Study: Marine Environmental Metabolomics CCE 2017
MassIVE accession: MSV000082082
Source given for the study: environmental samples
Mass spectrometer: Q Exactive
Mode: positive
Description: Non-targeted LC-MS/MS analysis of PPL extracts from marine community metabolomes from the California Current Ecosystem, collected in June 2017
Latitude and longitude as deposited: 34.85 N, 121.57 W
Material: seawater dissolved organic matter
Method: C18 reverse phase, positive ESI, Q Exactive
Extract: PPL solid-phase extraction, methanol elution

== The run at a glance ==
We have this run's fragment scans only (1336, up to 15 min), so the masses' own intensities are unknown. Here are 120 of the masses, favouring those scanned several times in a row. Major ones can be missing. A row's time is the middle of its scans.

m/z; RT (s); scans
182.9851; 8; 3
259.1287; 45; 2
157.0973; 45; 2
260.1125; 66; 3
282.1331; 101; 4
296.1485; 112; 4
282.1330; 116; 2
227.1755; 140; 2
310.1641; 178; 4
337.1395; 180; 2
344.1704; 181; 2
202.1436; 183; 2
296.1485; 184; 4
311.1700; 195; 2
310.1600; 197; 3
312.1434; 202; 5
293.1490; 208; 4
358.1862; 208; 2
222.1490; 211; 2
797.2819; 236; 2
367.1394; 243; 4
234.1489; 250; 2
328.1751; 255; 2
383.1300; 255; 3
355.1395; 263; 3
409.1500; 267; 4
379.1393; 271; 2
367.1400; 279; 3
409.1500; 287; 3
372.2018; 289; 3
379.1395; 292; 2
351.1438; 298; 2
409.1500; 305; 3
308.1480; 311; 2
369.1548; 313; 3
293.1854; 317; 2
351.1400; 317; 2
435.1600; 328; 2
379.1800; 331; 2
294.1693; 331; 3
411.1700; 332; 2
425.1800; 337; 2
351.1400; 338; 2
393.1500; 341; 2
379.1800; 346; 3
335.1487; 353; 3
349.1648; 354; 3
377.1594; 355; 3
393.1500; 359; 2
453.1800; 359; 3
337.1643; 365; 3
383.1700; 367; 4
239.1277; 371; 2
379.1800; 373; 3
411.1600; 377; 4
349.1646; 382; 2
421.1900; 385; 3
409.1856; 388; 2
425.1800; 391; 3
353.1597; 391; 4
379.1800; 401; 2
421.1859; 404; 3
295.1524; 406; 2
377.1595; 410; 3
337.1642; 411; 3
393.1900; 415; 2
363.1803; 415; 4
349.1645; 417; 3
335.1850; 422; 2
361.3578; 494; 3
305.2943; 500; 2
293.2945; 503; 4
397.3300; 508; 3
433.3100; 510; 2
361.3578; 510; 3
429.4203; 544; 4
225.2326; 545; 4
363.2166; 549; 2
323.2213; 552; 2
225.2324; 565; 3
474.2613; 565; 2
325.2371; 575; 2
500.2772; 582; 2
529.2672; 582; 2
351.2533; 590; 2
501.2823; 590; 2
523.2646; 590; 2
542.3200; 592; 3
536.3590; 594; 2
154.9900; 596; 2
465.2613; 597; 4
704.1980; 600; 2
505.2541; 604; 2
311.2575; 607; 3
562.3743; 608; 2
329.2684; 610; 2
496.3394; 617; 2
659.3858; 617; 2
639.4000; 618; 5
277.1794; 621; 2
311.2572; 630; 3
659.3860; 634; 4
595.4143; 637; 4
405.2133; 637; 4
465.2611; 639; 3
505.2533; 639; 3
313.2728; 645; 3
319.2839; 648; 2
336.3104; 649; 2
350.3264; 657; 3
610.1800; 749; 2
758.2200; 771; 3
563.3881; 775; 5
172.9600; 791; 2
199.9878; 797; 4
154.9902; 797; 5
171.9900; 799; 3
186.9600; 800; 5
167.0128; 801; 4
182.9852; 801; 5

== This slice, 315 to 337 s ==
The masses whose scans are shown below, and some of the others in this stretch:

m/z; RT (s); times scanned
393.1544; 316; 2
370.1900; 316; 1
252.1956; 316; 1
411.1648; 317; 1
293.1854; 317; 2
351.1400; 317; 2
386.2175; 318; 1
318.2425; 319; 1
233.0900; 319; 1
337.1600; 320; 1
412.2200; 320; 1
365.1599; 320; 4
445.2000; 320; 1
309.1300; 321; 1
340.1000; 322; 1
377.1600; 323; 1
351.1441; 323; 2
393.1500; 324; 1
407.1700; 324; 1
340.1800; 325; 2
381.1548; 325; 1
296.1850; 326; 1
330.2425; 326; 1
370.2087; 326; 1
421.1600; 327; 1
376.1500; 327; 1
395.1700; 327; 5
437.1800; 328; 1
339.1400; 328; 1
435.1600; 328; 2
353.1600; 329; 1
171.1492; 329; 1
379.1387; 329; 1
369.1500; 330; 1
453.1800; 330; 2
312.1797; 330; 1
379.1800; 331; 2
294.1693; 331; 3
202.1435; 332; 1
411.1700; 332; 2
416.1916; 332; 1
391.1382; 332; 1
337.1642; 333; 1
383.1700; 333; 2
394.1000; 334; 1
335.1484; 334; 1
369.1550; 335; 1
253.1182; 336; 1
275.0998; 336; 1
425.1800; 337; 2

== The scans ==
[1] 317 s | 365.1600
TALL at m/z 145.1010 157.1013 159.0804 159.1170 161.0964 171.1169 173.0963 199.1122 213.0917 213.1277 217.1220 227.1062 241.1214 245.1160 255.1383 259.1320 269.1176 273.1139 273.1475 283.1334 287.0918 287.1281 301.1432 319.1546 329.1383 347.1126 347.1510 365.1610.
Likely formula C19H24O7 ([M+H]+, ion C19H25O7+).
Peak formulas, by exact mass: 145.1010 = C11H13+; 157.1013 = C12H13+; 159.0804 = C11H11O+; 159.1170 = C12H15+; 161.0964 = C11H13O+; 171.1169 = C13H15+; 173.0963 = C12H13O+; 199.1122 = C14H15O+; 213.0917 = C14H13O2+; 213.1277 = C15H17O+; 217.1220 = C14H17O2+; 227.1062 = C15H15O2+; 255.1383 = C17H19O2+; 269.1176 = C17H17O3+; 283.1334 = C18H19O3+; 287.0918 = C16H15O5+; 287.1281 = C17H19O4+; 301.1432 = C18H21O4+; 319.1546 = C18H23O5+; 329.1383 = C19H21O5+; 365.1610 = C19H25O7+ precursor

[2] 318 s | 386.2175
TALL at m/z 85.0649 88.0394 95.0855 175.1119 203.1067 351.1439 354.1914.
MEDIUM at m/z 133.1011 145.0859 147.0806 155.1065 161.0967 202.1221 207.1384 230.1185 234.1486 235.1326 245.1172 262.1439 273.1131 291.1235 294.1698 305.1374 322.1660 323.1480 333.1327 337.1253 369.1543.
Likely formula C19H31NO7 ([M+H]+, ion C19H32NO7+).
Peak formulas, by exact mass: 85.0649 = C5H9O+; 88.0394 = C3H6NO2+; 95.0855 = C7H11+; 133.1011 = C10H13+; 145.0859 = C7H13O3+; 147.0806 = C10H11O+; 155.1065 = C9H15O2+; 161.0967 = C11H13O+; 175.1119 = C12H15O+; 202.1221 = C13H16NO+; 203.1067 = C13H15O2+; 207.1384 = C13H19O2+; 234.1486 = C14H20NO2+; 235.1326 = C14H19O3+; 273.1131 = C16H17O4+; 291.1235 = C16H19O5+; 294.1698 = C16H24NO4+; 322.1660 = C17H24NO5+; 323.1480 = C17H23O6+; 354.1914 = C18H28NO6+

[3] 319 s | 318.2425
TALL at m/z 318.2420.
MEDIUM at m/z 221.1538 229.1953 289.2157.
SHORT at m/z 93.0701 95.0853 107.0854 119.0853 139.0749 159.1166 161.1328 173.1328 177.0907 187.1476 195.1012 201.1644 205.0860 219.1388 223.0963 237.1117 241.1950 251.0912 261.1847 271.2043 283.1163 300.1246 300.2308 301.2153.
Composition C20H32NO2+; not identified further.
Peak formulas, by exact mass: 93.0701 = C7H9+; 95.0853 = C7H11+; 107.0854 = C8H11+; 119.0853 = C9H11+; 139.0749 = C8H11O2+; 159.1166 = C12H15+; 161.1328 = C12H17+; 173.1328 = C13H17+; 177.0907 = C11H13O2+; 187.1476 = C14H19+; 201.1644 = C15H21+; 219.1388 = C14H19O2+; 221.1538 = C14H21O2+; 229.1953 = C17H25+; 241.1950 = C18H25+; 261.1847 = C17H25O2+; 289.2157 = C19H29O2+; 301.2153 = C20H29O2+; 318.2420 = C20H32NO2+ precursor

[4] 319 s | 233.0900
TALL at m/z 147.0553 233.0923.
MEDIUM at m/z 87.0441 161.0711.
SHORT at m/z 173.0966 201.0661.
Likely formula C12H12N2O3 ([M+H]+, ion C12H13N2O3+).
Peak formulas, by exact mass: 87.0441 = C4H7O2+; 147.0553 = C8H7N2O+; 161.0711 = C9H9N2O+; 201.0661 = C11H9N2O2+; 233.0923 = C12H13N2O3+ precursor

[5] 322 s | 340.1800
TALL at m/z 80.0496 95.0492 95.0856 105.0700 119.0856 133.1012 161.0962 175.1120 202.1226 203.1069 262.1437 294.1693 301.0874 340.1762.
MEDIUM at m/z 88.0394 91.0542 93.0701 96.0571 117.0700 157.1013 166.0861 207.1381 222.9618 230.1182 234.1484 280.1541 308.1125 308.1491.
Low-mass fragments fit 157.1013 C12H13+, 133.1012 C10H13+, 119.0856 C9H11+, 117.0700 C9H9+, 105.0700 C8H9+, 95.0856 C7H11+, 95.0492 C6H7O+, 93.0701 C7H9+, 91.0542 C7H7+, 88.0394 C3H6NO2+, 80.0496 C5H6N+. Often a marker: 91.0542 (benzyl or tropylium); isomers are possible.

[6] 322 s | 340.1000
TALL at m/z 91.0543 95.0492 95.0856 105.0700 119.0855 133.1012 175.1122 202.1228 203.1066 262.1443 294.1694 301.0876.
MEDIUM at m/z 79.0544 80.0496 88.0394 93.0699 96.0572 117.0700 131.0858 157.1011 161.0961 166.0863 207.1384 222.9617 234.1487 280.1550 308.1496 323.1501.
Low-mass fragments fit 157.1011 C12H13+, 133.1012 C10H13+, 131.0858 C10H11+, 119.0855 C9H11+, 117.0700 C9H9+, 105.0700 C8H9+, 95.0856 C7H11+, 95.0492 C6H7O+, 93.0699 C7H9+, 91.0543 C7H7+, 88.0394 C3H6NO2+, 80.0496 C5H6N+, 79.0544 C6H7+. Often a marker: 91.0543 (benzyl or tropylium); isomers are possible.

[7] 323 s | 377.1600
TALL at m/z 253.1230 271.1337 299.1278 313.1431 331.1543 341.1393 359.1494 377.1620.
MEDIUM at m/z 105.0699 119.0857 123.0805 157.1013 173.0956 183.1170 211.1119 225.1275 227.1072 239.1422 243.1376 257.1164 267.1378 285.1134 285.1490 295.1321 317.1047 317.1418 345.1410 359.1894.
Composition C20H25O7+; not identified further.
Peak formulas, by exact mass: 105.0699 = C8H9+; 119.0857 = C9H11+; 123.0805 = C8H11O+; 157.1013 = C12H13+; 173.0956 = C12H13O+; 183.1170 = C14H15+; 211.1119 = C15H15O+; 225.1275 = C16H17O+; 227.1072 = C15H15O2+; 239.1422 = C17H19O+; 243.1376 = C16H19O2+; 253.1230 = C17H17O2+; 267.1378 = C18H19O2+; 271.1337 = C17H19O3+; 285.1490 = C18H21O3+; 295.1321 = C19H19O3+; 299.1278 = C18H19O4+; 313.1431 = C19H21O4+; 331.1543 = C19H23O5+; 341.1393 = C20H21O5+; 359.1494 = C20H23O6+; 377.1620 = C20H25O7+ precursor

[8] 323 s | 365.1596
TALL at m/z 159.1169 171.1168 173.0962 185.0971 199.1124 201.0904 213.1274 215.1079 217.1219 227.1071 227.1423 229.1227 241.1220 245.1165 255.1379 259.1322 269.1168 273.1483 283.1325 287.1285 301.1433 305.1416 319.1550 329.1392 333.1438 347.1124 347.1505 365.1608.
Likely formula C19H24O7 ([M+H]+, ion C19H25O7+).
Peak formulas, by exact mass: 159.1169 = C12H15+; 171.1168 = C13H15+; 173.0962 = C12H13O+; 185.0971 = C13H13O+; 199.1124 = C14H15O+; 201.0904 = C13H13O2+; 213.1274 = C15H17O+; 217.1219 = C14H17O2+; 227.1071 = C15H15O2+; 227.1423 = C16H19O+; 229.1227 = C15H17O2+; 241.1220 = C16H17O2+; 245.1165 = C15H17O3+; 255.1379 = C17H19O2+; 259.1322 = C16H19O3+; 269.1168 = C17H17O3+; 273.1483 = C17H21O3+; 283.1325 = C18H19O3+; 287.1285 = C17H19O4+; 301.1433 = C18H21O4+; 319.1550 = C18H23O5+; 329.1392 = C19H21O5+; 365.1608 = C19H25O7+ precursor

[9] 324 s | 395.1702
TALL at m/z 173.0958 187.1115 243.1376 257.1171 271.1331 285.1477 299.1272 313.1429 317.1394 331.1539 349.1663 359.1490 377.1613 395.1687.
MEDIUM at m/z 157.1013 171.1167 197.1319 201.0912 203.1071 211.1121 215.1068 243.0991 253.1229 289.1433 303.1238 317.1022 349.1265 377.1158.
Likely formula C20H26O8 ([M+H]+, ion C20H27O8+).
Peak formulas, by exact mass: 157.1013 = C12H13+; 171.1167 = C13H15+; 173.0958 = C12H13O+; 187.1115 = C13H15O+; 197.1319 = C15H17+; 201.0912 = C13H13O2+; 203.1071 = C13H15O2+; 211.1121 = C15H15O+; 215.1068 = C14H15O2+; 243.1376 = C16H19O2+; 253.1229 = C17H17O2+; 257.1171 = C16H17O3+; 271.1331 = C17H19O3+; 285.1477 = C18H21O3+; 289.1433 = C17H21O4+; 299.1272 = C18H19O4+; 303.1238 = C17H19O5+; 313.1429 = C19H21O4+; 317.1022 = C17H17O6+; 317.1394 = C18H21O5+; 331.1539 = C19H23O5+; 359.1490 = C20H23O6+; 395.1687 = C20H27O8+ precursor

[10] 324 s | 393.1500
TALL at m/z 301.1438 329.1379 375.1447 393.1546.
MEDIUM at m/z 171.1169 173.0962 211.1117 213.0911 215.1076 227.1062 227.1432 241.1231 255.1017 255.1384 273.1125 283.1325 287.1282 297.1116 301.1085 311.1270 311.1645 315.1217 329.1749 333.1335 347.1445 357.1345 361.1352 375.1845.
Reads as calcium adduct ion (CaC15H31NO6S+).

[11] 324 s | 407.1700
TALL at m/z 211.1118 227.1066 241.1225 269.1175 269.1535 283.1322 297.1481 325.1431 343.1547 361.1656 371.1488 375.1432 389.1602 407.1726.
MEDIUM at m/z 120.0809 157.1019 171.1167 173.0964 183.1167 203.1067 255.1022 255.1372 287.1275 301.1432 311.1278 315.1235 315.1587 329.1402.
Formula C21H26O8 ([M+H]+), rings plus double bonds: 9. No structure assigned.
Peak formulas, by exact mass: 157.1019 = C12H13+; 171.1167 = C13H15+; 173.0964 = C12H13O+; 183.1167 = C14H15+; 203.1067 = C13H15O2+; 211.1118 = C15H15O+; 227.1066 = C15H15O2+; 241.1225 = C16H17O2+; 255.1022 = C16H15O3+; 255.1372 = C17H19O2+; 269.1175 = C17H17O3+; 269.1535 = C18H21O2+; 283.1322 = C18H19O3+; 287.1275 = C17H19O4+; 297.1481 = C19H21O3+; 301.1432 = C18H21O4+; 311.1278 = C19H19O4+; 315.1235 = C18H19O5+; 315.1587 = C19H23O4+; 325.1431 = C20H21O4+; 343.1547 = C20H23O5+; 361.1656 = C20H25O6+; 371.1488 = C21H23O6+; 375.1432 = C20H23O7+; 389.1602 = C21H25O7+; 407.1726 = C21H27O8+ precursor

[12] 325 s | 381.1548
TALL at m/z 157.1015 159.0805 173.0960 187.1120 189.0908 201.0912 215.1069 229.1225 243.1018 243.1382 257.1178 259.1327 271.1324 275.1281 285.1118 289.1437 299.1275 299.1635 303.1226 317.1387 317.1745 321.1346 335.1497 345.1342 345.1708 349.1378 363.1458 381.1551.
Likely formula C19H24O8 ([M+H]+, ion C19H25O8+).
Peak formulas, by exact mass: 157.1015 = C12H13+; 159.0805 = C11H11O+; 173.0960 = C12H13O+; 187.1120 = C13H15O+; 189.0908 = C12H13O2+; 201.0912 = C13H13O2+; 215.1069 = C14H15O2+; 229.1225 = C15H17O2+; 243.1018 = C15H15O3+; 243.1382 = C16H19O2+; 257.1178 = C16H17O3+; 259.1327 = C16H19O3+; 271.1324 = C17H19O3+; 275.1281 = C16H19O4+; 285.1118 = C17H17O4+; 289.1437 = C17H21O4+; 299.1275 = C18H19O4+; 303.1226 = C17H19O5+; 317.1387 = C18H21O5+; 321.1346 = C17H21O6+; 335.1497 = C18H23O6+; 345.1342 = C19H21O6+; 381.1551 = C19H25O8+ precursor

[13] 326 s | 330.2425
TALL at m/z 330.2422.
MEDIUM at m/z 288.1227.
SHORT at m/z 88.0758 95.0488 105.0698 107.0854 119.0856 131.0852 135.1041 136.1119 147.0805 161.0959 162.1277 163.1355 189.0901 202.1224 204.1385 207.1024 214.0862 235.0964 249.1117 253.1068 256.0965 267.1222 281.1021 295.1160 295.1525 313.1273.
Low-mass fragments fit 162.1277 C11H16N+, 136.1119 C9H14N+, 131.0852 C10H11+, 119.0856 C9H11+, 107.0854 C8H11+, 105.0698 C8H9+, 95.0488 C6H7O+, 88.0758 C4H10NO+.

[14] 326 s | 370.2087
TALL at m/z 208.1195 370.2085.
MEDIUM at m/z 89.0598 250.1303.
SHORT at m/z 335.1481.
Low-mass fragments fit 89.0598 C4H9O2+.

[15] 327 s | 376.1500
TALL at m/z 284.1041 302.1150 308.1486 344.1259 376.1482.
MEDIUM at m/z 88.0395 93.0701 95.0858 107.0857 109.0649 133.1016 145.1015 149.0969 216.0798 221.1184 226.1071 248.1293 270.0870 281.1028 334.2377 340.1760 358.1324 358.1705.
Low-mass fragments fit 145.1015 C11H13+, 133.1016 C10H13+, 109.0649 C7H9O+, 107.0857 C8H11+, 95.0858 C7H11+, 93.0701 C7H9+, 88.0395 C3H6NO2+.

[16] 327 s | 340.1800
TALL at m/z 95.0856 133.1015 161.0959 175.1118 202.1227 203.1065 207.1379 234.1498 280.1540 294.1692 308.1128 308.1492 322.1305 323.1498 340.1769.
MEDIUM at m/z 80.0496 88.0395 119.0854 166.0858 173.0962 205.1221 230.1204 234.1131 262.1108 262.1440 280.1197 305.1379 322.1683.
Reads as calcium adduct ion (CaC16H30NO4+).

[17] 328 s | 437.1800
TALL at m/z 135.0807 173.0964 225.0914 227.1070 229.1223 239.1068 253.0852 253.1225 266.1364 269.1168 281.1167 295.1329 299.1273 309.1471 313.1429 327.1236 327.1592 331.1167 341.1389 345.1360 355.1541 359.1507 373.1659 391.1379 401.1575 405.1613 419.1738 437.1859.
Precursor loses C2H6O to 391.1379. Low-mass fragments fit 135.0807 C9H11O+.

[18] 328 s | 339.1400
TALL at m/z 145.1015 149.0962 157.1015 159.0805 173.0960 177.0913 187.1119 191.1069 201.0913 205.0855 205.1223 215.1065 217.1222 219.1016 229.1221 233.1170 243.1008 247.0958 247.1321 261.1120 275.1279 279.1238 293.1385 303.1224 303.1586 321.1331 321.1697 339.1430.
Reads as calcium adduct ion (CaC17H28O2Cl+).

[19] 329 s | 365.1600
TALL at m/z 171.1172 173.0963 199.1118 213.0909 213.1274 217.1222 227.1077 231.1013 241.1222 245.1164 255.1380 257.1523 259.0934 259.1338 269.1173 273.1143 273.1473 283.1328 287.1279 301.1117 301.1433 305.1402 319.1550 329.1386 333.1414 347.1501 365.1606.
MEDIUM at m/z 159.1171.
Likely formula C19H24O7 ([M+H]+, ion C19H25O7+).
Peak formulas, by exact mass: 159.1171 = C12H15+; 171.1172 = C13H15+; 173.0963 = C12H13O+; 199.1118 = C14H15O+; 213.0909 = C14H13O2+; 213.1274 = C15H17O+; 217.1222 = C14H17O2+; 227.1077 = C15H15O2+; 231.1013 = C14H15O3+; 241.1222 = C16H17O2+; 245.1164 = C15H17O3+; 255.1380 = C17H19O2+; 259.1338 = C16H19O3+; 269.1173 = C17H17O3+; 283.1328 = C18H19O3+; 287.1279 = C17H19O4+; 301.1433 = C18H21O4+; 319.1550 = C18H23O5+; 329.1386 = C19H21O5+; 347.1501 = C19H23O6+; 365.1606 = C19H25O7+ precursor

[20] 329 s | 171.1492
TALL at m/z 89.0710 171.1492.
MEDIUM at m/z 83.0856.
Likely formula C9H18N2O ([M+H]+, ion C9H19N2O+).
Peak formulas, by exact mass: 83.0856 = C6H11+; 89.0710 = C3H9N2O+; 171.1492 = C9H19N2O+ precursor

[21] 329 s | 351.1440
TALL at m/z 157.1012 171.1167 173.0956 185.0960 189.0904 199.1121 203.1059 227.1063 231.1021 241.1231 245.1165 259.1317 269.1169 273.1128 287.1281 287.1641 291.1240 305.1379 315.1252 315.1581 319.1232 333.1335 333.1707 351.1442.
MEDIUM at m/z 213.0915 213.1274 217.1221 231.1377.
Composition C18H23O7+; not identified further.
Peak formulas, by exact mass: 157.1012 = C12H13+; 171.1167 = C13H15+; 173.0956 = C12H13O+; 185.0960 = C13H13O+; 189.0904 = C12H13O2+; 199.1121 = C14H15O+; 203.1059 = C13H15O2+; 213.0915 = C14H13O2+; 213.1274 = C15H17O+; 217.1221 = C14H17O2+; 227.1063 = C15H15O2+; 231.1021 = C14H15O3+; 231.1377 = C15H19O2+; 241.1231 = C16H17O2+; 245.1165 = C15H17O3+; 269.1169 = C17H17O3+; 273.1128 = C16H17O4+; 287.1281 = C17H19O4+; 291.1240 = C16H19O5+; 305.1379 = C17H21O5+; 333.1335 = C18H21O6+; 351.1442 = C18H23O7+ precursor

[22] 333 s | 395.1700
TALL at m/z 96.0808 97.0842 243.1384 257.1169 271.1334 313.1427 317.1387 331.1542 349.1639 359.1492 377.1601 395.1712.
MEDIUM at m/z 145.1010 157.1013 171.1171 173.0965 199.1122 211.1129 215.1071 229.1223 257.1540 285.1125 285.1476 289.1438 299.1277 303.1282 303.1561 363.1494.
Likely formula C20H26O8 ([M+H]+, ion C20H27O8+).
Peak formulas, by exact mass: 145.1010 = C11H13+; 157.1013 = C12H13+; 171.1171 = C13H15+; 173.0965 = C12H13O+; 199.1122 = C14H15O+; 215.1071 = C14H15O2+; 229.1223 = C15H17O2+; 243.1384 = C16H19O2+; 257.1169 = C16H17O3+; 257.1540 = C17H21O2+; 271.1334 = C17H19O3+; 285.1125 = C17H17O4+; 289.1438 = C17H21O4+; 299.1277 = C18H19O4+; 313.1427 = C19H21O4+; 317.1387 = C18H21O5+; 331.1542 = C19H23O5+; 349.1639 = C19H25O6+; 359.1492 = C20H23O6+; 377.1601 = C20H25O7+; 395.1712 = C20H27O8+ precursor

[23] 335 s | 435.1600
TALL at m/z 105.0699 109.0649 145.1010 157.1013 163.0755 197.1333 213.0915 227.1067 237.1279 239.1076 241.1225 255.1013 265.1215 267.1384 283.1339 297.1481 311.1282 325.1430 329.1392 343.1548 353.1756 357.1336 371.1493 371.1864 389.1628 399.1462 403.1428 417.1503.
Precursor loses H2O to 417.1503. Low-mass fragments fit 157.1013 C12H13+, 145.1010 C11H13+, 109.0649 C7H9O+, 105.0699 C8H9+.

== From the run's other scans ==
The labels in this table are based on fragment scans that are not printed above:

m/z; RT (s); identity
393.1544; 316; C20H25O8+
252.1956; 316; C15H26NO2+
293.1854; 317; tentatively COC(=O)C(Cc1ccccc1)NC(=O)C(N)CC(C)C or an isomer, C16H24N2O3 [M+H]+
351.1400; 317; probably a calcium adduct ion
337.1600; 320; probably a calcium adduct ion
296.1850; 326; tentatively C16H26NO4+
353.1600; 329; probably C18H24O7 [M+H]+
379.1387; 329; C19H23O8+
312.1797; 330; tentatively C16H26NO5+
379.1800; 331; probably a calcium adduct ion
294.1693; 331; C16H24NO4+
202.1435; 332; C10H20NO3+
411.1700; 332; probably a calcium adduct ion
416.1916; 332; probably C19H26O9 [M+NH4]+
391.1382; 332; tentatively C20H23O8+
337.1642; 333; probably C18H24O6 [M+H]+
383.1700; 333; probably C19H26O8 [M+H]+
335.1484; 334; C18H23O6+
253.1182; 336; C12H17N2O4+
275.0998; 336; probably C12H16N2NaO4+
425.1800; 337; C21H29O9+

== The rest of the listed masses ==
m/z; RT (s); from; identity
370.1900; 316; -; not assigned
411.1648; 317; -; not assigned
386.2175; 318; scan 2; probably C19H31NO7 [M+H]+
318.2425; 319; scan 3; C20H32NO2+
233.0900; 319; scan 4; probably C12H12N2O3 [M+H]+
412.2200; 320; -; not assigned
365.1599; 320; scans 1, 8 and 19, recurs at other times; probably C19H24O7 [M+H]+ (perhaps background, or a peak's tail)
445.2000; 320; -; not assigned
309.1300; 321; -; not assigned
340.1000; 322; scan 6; not assigned
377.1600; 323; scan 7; C20H25O7+
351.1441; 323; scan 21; C18H23O7+
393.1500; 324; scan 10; probably a calcium adduct ion
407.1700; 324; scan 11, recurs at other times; probably C21H26O8 [M+H]+ (perhaps background, or a peak's tail)
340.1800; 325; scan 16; probably a calcium adduct ion
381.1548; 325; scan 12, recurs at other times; probably C19H24O8 [M+H]+ (perhaps background, or a peak's tail)
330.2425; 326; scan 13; not assigned
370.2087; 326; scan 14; not assigned
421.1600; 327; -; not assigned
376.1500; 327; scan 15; not assigned
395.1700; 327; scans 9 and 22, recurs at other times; probably C20H26O8 [M+H]+ (perhaps background, or a peak's tail)
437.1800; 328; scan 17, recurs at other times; not assigned (perhaps background, or a peak's tail)
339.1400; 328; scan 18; probably a calcium adduct ion
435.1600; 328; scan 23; not assigned
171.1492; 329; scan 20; probably C9H18N2O [M+H]+
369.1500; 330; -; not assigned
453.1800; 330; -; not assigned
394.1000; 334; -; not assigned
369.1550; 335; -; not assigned